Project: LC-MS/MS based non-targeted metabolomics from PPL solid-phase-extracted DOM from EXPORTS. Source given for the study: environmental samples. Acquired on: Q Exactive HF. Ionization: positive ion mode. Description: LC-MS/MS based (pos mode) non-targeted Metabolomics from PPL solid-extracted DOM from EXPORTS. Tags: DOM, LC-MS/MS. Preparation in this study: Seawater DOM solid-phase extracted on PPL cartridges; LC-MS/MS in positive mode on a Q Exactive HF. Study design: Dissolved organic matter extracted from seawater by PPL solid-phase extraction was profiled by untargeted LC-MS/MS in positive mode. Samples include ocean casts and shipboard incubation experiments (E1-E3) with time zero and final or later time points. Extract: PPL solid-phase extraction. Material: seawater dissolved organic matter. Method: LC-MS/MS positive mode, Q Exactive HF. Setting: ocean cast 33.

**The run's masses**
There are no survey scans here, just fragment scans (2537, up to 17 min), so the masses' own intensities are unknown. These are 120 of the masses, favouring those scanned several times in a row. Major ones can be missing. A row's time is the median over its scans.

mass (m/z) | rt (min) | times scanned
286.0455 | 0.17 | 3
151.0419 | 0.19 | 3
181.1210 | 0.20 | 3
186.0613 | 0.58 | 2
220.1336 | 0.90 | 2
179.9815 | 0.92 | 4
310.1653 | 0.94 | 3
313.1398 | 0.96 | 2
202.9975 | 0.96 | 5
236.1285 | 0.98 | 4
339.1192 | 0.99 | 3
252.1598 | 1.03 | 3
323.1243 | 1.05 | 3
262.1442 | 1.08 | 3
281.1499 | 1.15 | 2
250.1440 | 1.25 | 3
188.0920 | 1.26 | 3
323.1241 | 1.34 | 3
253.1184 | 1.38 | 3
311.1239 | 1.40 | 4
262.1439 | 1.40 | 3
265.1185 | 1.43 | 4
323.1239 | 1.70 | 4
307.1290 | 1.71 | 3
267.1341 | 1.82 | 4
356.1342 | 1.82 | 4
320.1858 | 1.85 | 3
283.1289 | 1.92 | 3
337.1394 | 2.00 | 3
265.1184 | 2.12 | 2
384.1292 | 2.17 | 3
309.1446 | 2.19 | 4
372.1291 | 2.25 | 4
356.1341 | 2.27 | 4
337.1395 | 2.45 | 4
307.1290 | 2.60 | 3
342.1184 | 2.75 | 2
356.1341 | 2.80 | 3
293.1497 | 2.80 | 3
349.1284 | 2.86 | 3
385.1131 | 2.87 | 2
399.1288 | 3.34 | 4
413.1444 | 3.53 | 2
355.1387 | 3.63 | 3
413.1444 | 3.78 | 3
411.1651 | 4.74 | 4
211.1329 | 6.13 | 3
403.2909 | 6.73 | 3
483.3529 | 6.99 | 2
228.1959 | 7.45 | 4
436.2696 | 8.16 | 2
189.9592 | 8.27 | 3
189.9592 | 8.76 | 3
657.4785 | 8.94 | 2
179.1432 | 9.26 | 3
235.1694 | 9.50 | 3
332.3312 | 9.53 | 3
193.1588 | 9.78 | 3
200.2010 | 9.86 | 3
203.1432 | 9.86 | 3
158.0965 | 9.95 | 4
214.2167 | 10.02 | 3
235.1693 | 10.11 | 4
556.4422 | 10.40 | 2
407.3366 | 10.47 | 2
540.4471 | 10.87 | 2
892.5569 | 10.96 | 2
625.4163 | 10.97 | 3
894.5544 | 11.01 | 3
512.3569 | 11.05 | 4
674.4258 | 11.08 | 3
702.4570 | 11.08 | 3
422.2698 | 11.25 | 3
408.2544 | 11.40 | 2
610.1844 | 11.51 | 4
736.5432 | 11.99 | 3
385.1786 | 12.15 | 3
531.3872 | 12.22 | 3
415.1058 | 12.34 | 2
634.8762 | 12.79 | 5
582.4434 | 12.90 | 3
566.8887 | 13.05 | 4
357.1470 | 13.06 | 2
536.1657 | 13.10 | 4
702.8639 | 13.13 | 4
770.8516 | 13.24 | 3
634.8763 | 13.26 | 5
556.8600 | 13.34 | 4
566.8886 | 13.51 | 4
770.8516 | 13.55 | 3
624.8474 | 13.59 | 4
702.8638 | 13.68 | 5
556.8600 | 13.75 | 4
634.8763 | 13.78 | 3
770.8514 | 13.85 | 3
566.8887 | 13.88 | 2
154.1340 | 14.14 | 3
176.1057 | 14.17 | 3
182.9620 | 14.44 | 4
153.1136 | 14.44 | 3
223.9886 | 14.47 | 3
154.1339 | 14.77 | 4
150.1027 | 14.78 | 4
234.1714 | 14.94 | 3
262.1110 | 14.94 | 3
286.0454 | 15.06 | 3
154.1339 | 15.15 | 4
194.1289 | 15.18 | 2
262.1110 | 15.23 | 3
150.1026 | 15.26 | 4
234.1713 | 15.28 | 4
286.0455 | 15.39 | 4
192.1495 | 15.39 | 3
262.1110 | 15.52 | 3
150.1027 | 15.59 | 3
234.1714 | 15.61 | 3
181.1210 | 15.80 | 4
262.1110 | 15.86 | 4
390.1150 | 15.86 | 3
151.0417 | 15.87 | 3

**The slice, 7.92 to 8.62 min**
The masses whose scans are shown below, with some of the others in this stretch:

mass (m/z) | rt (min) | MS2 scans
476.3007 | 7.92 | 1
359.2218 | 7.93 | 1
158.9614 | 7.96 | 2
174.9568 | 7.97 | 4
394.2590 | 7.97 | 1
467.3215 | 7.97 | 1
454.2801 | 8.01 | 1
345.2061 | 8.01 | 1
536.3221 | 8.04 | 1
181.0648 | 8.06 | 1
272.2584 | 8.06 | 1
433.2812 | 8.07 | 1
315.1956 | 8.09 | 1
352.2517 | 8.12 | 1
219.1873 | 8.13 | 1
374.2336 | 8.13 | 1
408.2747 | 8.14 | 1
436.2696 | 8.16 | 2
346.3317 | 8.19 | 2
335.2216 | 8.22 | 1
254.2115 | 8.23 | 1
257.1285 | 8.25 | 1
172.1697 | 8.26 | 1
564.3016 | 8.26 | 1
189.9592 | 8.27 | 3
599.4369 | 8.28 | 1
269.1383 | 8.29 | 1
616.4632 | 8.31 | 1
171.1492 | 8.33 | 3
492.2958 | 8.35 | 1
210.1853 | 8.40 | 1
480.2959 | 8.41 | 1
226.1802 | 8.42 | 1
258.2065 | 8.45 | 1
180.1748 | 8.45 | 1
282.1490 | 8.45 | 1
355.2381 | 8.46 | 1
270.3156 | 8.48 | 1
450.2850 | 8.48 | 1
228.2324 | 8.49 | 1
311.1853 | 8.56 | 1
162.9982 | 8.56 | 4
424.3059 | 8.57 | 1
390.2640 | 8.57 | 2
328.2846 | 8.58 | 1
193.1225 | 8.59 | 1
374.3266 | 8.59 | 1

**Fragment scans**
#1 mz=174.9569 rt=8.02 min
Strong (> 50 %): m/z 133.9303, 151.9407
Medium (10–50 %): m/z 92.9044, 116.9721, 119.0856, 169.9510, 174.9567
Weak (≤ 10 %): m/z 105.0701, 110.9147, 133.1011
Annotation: Reads as inorganic or metal-containing ion.

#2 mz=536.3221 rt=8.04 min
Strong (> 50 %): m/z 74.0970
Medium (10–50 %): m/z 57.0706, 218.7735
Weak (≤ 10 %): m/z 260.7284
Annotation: Ion formula probably C29H46NO8+.
Annotated peaks:
  m/z 74.0970 C4H12N+
  m/z 57.0706 C4H9+

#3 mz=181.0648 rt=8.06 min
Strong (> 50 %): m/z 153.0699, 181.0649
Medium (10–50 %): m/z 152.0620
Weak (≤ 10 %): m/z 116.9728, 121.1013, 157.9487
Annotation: C13H9O+; most likely C13H8O as [M+H]+. No structure assigned. A better scan would help confirm this.
Structure candidates for C13H8O [M+H]+, most likely first:
  Fluorenone, O=C1c2ccccc2-c2ccccc21 43%
  Phenalen-1-one, O=C1C=Cc2cccc3cccc1c23 8%
  2-phenylbicyclo[4.1.0]hepta-1(6),2,4-trien-7-one, O=c1c2cccc(-c3ccccc3)c12 3%
  not listed 46%
Annotated peaks:
  m/z 181.0649 precursor
  m/z 153.0699 C12H9+ (CO lost)
  m/z 152.0620 C12H8+•

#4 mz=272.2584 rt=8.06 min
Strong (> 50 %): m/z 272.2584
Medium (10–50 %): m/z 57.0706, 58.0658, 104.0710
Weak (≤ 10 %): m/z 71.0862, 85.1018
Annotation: Likely 2-(Dodecyldimethylammonio)acetate, CCCCCCCCCCCC[N+](C)(C)CC(=O)[O-] or a close isomer (C16H33NO2, [M+H]+). Likely class: Carboxylic acids and derivatives.
Annotated peaks:
  m/z 272.2584 precursor
  m/z 104.0710 C4H10NO2+ (C12H24 lost)
  m/z 85.1018 C6H13+ (C10H21NO2 lost)
  m/z 71.0862 C5H11+
  m/z 58.0658 C3H8N+
  m/z 57.0706 C4H9+

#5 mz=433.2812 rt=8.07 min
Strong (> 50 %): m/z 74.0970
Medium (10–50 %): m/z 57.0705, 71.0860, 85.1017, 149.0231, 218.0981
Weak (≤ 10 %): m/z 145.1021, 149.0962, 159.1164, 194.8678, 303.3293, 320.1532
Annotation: Small ions: 149.0962 C10H13O+, 145.1021 C11H13+, 85.1017 C6H13+, 74.0970 C4H12N+, 71.0860 C5H11+, 57.0705 C4H9+. Formula: undetermined. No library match.

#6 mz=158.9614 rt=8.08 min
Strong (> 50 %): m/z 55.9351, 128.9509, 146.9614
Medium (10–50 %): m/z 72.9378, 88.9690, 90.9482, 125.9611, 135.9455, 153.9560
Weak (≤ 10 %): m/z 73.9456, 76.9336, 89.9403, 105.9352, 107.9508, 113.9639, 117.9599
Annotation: Reads as salt cluster ion.

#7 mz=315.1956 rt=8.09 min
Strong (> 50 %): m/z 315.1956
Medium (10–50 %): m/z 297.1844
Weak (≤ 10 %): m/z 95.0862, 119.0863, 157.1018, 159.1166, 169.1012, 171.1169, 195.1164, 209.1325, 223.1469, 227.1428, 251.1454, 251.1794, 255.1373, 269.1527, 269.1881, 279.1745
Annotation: Ion formula C20H27O3+; adduct and structure open.

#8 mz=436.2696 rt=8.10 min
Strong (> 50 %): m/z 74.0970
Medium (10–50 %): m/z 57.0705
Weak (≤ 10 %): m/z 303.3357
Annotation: Ion formula probably C24H38NO6+. A better scan would help confirm this.
Annotated peaks:
  m/z 74.0970 C4H12N+
  m/z 57.0705 C4H9+

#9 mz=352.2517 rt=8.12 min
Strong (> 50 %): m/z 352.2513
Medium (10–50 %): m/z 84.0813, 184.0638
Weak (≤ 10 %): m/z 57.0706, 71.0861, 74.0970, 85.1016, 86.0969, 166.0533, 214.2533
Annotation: Ion formula C17H38NO4S+; adduct and structure open.
Annotated peaks:
  m/z 352.2513 precursor
  m/z 214.2533 C14H32N+ (C3H6O4S lost)
  m/z 184.0638 C5H14NO4S+ (C12H24 lost)
  m/z 166.0533 C5H12NO3S+ (C12H26O lost)
  m/z 86.0969 C5H12N+
  m/z 85.1016 C6H13+
  m/z 84.0813 C5H10N+
  m/z 74.0970 C4H12N+
  m/z 71.0861 C5H11+
  m/z 57.0706 C4H9+

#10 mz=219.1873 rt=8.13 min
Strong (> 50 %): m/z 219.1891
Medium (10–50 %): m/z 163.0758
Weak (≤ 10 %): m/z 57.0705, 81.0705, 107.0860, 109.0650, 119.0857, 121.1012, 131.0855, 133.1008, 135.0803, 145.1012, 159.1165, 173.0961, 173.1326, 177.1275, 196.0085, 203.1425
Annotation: Small ions: 173.1326 C13H17+, 145.1012 C11H13+, 131.0855 C10H11+, 121.1012 C9H13+, 119.0857 C9H11+, 107.0860 C8H11+, 81.0705 C6H9+, 57.0705 C4H9+. Formula: undetermined. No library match.

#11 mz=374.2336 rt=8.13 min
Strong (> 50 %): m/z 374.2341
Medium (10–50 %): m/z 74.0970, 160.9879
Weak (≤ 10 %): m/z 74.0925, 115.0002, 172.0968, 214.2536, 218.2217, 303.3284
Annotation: Tentatively dodecyl-(2-hydroxy-3-sulfopropyl)-dimethylazanium, CCCCCCCCCCCC[N+](C)(C)CC(O)CS(=O)(=O)[O-] or a related isomer (C17H37NO4S, [M+Na]+).
Annotated peaks:
  m/z 374.2341 precursor
  m/z 214.2536 C14H32N+ (C3H5NaO4S lost)
  m/z 172.0968 C8H14NO3+
  m/z 160.9879 C3H6NaO4S+
  m/z 115.0002 C2H4NaO4+
  m/z 74.0970 C4H12N+

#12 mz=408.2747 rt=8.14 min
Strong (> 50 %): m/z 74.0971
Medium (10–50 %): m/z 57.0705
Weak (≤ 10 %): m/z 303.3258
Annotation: Ion formula C23H38NO5+; adduct and structure open. A better scan would help confirm this.
Structure candidates for C23H34O5 [M+NH4]+, most likely first:
  Mevastatin, CCC(C)C(=O)OC1CCC=C2C=CC(C)C(CCC3CC(O)CC(=O)O3)C21 14%
  not listed 86%
Annotated peaks:
  m/z 74.0971 C4H12N+
  m/z 57.0705 C4H9+

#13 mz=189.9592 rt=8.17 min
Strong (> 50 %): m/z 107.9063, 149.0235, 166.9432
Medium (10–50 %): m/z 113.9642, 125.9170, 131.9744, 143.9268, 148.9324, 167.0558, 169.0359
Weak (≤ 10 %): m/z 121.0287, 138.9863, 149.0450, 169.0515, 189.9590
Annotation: Reads as inorganic or metal-containing ion.

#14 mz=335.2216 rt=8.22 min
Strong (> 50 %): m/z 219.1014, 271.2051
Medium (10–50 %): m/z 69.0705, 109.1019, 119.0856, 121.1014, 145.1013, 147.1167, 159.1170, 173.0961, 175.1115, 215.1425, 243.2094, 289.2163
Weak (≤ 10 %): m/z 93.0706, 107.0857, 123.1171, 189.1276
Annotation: C20H31O4+; most likely C20H30O4 as [M+H]+. No structure assigned.
Annotated peaks:
  m/z 289.2163 C19H29O2+ (CH2O2 lost)
  m/z 219.1014 C13H15O3+ (C7H16O lost)
  m/z 189.1276 C13H17O+ (C7H14O3 lost)
  m/z 175.1115 C12H15O+ (C8H16O3 lost)
  m/z 173.0961 C12H13O+ (C8H18O3 lost)
  m/z 159.1170 C12H15+ (C8H16O4 lost)
  m/z 147.1167 C11H15+ (C9H16O4 lost)
  m/z 145.1013 C11H13+ (C9H18O4 lost)
  m/z 123.1171 C9H15+
  m/z 121.1014 C9H13+
  m/z 119.0856 C9H11+
  m/z 109.1019 C8H13+
  m/z 107.0857 C8H11+
  m/z 93.0706 C7H9+
  m/z 69.0705 C5H9+

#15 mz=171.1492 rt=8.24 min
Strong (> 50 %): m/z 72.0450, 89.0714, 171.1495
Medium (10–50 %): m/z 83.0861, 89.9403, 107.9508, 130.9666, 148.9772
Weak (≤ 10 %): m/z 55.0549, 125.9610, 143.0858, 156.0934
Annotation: C9H19N2O+; most likely C9H18N2O as [M+H]+. No structure assigned.
Structure candidates for C9H18N2O [M+H]+, most likely first:
  3-Cyclohexyl-1,1-dimethylurea, CN(C)C(=O)NC1CCCCC1 49%
  not listed 51%
Annotated peaks:
  m/z 171.1495 precursor
  m/z 89.0714 C3H9N2O+ (C6H10 lost)
  m/z 83.0861 C6H11+ (C3H8N2O lost)
  m/z 72.0450 C3H6NO+ (C6H13N lost)
  m/z 55.0549 C4H7+ (C5H12N2O lost)

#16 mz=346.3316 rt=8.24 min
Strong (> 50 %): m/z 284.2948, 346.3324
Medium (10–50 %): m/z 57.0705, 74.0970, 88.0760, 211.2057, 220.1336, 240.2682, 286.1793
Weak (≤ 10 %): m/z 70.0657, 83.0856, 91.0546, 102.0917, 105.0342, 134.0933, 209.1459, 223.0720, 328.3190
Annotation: Ion formula C20H44NO3+; adduct and structure open.
Annotated peaks:
  m/z 346.3324 precursor
  m/z 284.2948 C18H38NO+ (C2H6O2 lost)
  m/z 91.0546 C7H7+
  m/z 83.0856 C6H11+
  m/z 57.0705 C4H9+

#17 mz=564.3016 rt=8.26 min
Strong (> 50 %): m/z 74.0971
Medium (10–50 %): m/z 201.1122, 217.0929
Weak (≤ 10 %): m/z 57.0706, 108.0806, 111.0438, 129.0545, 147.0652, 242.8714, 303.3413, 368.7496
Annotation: Ion formula probably C26H46NO12+.
Annotated peaks:
  m/z 201.1122 C10H17O4+
  m/z 147.0652 C6H11O4+
  m/z 129.0545 C6H9O3+
  m/z 111.0438 C6H7O2+
  m/z 57.0706 C4H9+

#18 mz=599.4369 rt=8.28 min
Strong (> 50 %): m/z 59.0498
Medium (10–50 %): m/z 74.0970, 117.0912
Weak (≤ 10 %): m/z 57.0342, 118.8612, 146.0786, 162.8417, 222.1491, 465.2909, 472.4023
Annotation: Tentatively PPG (10), CC(O)COC(C)COC(C)COC(C)COC(C)COC(C)COC(C)COC(C)COC(C)COC(C)CO or a related isomer (C30H62O11, [M+H]+). Another ion of the same compound would help confirm this.
Annotated peaks:
  m/z 117.0912 C6H13O2+
  m/z 59.0498 C3H7O+
  m/z 57.0342 C3H5O+

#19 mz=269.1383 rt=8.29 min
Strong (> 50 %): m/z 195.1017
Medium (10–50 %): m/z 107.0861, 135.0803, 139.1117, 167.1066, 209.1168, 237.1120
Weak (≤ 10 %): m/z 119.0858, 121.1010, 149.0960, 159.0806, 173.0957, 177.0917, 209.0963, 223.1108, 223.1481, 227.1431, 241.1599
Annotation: C14H21O5+; most likely C14H20O5 as [M+H]+. No structure assigned.
Structure candidates for C14H20O5 [M+H]+, most likely first:
  COC(=O)CCc1oc(CCC(=O)OC)c(C)c1C 16%
  COC(=O)CC1C2(C)CCCC1(C(=O)OC)CC2=O 6%
  not listed 78%
Annotated peaks:
  m/z 237.1120 C13H17O4+ (CH4O lost)
  m/z 195.1017 C11H15O3+ (C3H6O2 lost)
  m/z 177.0917 C11H13O2+ (C3H8O3 lost)
  m/z 173.0957 C12H13O+
  m/z 167.1066 C10H15O2+ (C4H6O3 lost)
  m/z 159.0806 C11H11O+
  m/z 149.0960 C10H13O+ (C4H8O4 lost)
  m/z 139.1117 C9H15O+ (C5H6O4 lost)
  m/z 135.0803 C9H11O+ (C5H10O4 lost)
  m/z 121.1010 C9H13+ (C5H8O5 lost)
  m/z 119.0858 C9H11+ (C5H10O5 lost)
  m/z 107.0861 C8H11+ (C6H10O5 lost)

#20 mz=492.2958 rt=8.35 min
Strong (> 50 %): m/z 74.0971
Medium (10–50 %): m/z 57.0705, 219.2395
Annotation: Ion formula probably C27H42NO7+.
Annotated peaks:
  m/z 74.0971 C4H12N+
  m/z 57.0705 C4H9+

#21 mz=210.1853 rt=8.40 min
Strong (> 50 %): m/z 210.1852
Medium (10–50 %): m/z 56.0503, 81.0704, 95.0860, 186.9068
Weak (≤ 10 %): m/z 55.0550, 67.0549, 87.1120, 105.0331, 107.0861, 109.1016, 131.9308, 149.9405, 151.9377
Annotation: Ion formula C13H24NO+; adduct and structure open.
Structure candidates for C13H23NO [M+H]+, most likely first:
  CC(=O)CCCCCCCCCCC#N (in silico) 12%
  N-prop-2-ynyldecanamide, C#CCNC(=O)CCCCCCCCC 6%
  N-[(2E,4E)-dodeca-2,4-dienyl]formamide, CCCCCCCC=CC=CCNC=O 5%
  not listed 77%
Annotated peaks:
  m/z 210.1852 precursor
  m/z 109.1016 C8H13+ (C5H11NO lost)
  m/z 107.0861 C8H11+ (C5H13NO lost)
  m/z 95.0860 C7H11+ (C6H13NO lost)
  m/z 81.0704 C6H9+ (C7H15NO lost)
  m/z 67.0549 C5H7+ (C8H17NO lost)
  m/z 56.0503 C3H6N+ (C10H18O lost)
  m/z 55.0550 C4H7+ (C9H17NO lost)

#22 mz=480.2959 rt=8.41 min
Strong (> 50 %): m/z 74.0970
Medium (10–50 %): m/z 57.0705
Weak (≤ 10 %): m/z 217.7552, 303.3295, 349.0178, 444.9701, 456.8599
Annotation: Ion formula probably C26H42NO7+. Another ion of the same compound would help confirm this.
Annotated peaks:
  m/z 74.0970 C4H12N+
  m/z 57.0705 C4H9+

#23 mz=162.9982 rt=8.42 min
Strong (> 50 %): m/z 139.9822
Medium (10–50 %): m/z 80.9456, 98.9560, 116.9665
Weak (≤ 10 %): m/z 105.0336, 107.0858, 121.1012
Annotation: Reads as inorganic or metal-containing ion.

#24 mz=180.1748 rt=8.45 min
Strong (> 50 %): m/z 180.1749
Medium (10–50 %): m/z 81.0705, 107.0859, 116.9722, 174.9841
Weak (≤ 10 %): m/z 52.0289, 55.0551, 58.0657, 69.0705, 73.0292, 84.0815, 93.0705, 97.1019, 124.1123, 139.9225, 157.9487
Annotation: C12H22N+; most likely C12H21N as [M+H]+. No structure assigned.
Structure candidates for C12H21N [M+H]+, most likely first:
  rimantadine, CC(N)C12CC3CC(CC(C3)C1)C2 24%
  2-methyl-1-(2-methylcyclohexen-1-yl)pyrrolidine, CC1=C(N2CCCC2C)CCCC1 3%
  not listed 73%
Annotated peaks:
  m/z 180.1749 precursor
  m/z 124.1123 C8H14N+ (C4H8 lost)
  m/z 107.0859 C8H11+ (C4H11N lost)
  m/z 97.1019 C7H13+ (C5H9N lost)
  m/z 93.0705 C7H9+ (C5H13N lost)
  m/z 84.0815 C5H10N+ (C7H12 lost)
  m/z 81.0705 C6H9+ (C6H13N lost)
  m/z 69.0705 C5H9+ (C7H13N lost)
  m/z 58.0657 C3H8N+ (C9H14 lost)
  m/z 55.0551 C4H7+ (C8H15N lost)

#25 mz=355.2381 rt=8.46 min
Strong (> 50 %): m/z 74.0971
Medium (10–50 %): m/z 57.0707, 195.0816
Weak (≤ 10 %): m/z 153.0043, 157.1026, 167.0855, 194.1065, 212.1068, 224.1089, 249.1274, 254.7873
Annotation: Ion formula C22H31N2O2+; adduct and structure open.
Annotated peaks:
  m/z 212.1068 C14H14NO+ (C8H17NO lost)
  m/z 195.0816 C14H11O+ (C8H20N2O lost)
  m/z 167.0855 C13H11+ (C9H20N2O2 lost)
  m/z 157.1026 C12H13+ (C10H18N2O2 lost)
  m/z 74.0971 C4H12N+
  m/z 57.0707 C4H9+

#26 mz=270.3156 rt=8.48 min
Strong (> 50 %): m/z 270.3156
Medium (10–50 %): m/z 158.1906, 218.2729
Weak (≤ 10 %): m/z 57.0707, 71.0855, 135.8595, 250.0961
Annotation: Ion formula C18H40N+; adduct and structure open.

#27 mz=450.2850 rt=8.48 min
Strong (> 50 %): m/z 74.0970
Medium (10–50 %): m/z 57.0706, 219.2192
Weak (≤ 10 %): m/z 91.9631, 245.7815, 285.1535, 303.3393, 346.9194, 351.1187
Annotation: Ion formula probably C25H40NO6+. A better scan would help confirm this.
Annotated peaks:
  m/z 57.0706 C4H9+

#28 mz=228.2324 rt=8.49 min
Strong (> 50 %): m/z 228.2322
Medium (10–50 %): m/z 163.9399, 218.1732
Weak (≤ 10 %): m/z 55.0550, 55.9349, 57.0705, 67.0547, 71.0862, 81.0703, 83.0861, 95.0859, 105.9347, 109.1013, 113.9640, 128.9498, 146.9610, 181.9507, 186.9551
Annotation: Ion formula C14H30NO+; adduct and structure open. A better scan would help confirm this.

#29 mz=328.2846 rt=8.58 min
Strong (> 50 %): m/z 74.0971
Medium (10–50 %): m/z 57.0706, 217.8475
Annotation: Ion formula C19H38NO3+; adduct and structure open.
Annotated peaks:
  m/z 74.0971 C4H12N+
  m/z 57.0706 C4H9+

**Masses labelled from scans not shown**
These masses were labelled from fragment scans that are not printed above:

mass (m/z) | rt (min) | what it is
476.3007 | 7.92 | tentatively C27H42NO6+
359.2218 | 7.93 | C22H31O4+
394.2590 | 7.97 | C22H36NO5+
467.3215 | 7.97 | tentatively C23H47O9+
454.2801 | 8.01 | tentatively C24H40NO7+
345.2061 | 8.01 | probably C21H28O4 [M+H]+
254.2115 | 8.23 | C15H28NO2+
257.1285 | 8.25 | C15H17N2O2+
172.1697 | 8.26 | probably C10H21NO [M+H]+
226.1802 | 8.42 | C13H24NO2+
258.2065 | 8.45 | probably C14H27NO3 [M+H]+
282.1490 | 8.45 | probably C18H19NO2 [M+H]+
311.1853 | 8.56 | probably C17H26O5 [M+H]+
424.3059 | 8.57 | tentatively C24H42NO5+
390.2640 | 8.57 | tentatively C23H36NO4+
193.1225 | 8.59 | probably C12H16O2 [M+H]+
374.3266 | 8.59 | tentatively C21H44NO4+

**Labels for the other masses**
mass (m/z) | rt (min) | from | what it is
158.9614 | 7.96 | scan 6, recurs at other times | probably a salt cluster ion (perhaps background, or a peak's tail)
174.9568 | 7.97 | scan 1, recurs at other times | probably an inorganic or metal-containing ion (perhaps background, or a peak's tail)
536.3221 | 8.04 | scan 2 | tentatively C29H46NO8+
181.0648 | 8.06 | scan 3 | probably C13H8O [M+H]+
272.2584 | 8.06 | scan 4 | likely 2-(Dodecyldimethylammonio)acetate or an isomer, C16H33NO2 [M+H]+, usually a lab contaminant
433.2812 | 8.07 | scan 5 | unlabelled
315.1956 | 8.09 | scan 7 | probably C20H27O3+
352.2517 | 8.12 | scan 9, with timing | probably [M+H]+ of the molecule that gives 374.2336 (C17H37NO4S), usually a lab contaminant
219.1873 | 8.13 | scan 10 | unlabelled
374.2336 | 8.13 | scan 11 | tentatively dodecyl-(2-hydroxy-3-sulfopropyl)-dimethylazanium or an isomer, C17H37NO4S [M+Na]+, usually a lab contaminant
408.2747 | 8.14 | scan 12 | probably C23H38NO5+
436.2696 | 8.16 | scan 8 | tentatively C24H38NO6+
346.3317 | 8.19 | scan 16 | C20H44NO3+
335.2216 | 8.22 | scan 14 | probably C20H30O4 [M+H]+
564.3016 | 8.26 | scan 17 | tentatively C26H46NO12+
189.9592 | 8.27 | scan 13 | probably an inorganic or metal-containing ion
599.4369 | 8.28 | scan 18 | tentatively PPG (10) or an isomer, C30H62O11 [M+H]+, usually a lab contaminant
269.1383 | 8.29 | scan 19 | probably C14H20O5 [M+H]+
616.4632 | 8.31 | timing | probably [M+NH4]+ of the molecule that gives 599.4369 (tentatively PPG (10) or an isomer), usually a lab contaminant
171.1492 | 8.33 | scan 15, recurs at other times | probably C9H18N2O [M+H]+ (perhaps background, or a peak's tail)
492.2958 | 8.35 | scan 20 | tentatively C27H42NO7+
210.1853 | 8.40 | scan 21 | C13H24NO+
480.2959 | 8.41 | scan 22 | tentatively C26H42NO7+
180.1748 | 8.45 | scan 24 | probably C12H21N [M+H]+
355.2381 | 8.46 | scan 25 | C22H31N2O2+
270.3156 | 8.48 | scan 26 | probably C18H40N+
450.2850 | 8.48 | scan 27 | tentatively C25H40NO6+
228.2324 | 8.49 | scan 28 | probably C14H30NO+
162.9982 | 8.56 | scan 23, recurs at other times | probably an inorganic or metal-containing ion (perhaps background, or a peak's tail)
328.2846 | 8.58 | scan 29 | C19H38NO3+

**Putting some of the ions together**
- At 8.13 min, 2 masses probably come from one molecule, tentatively dodecyl-(2-hydroxy-3-sulfopropyl)-dimethylazanium or an isomer (C17H37NO4S), usually a lab contaminant: 374.2336 [M+Na]+ and 352.2517 [M+H]+.
- At 8.28 min, 2 masses probably come from one molecule, tentatively PPG (10) or an isomer (C30H62O11), usually a lab contaminant: 599.4369 [M+H]+ and 616.4632 [M+NH4]+.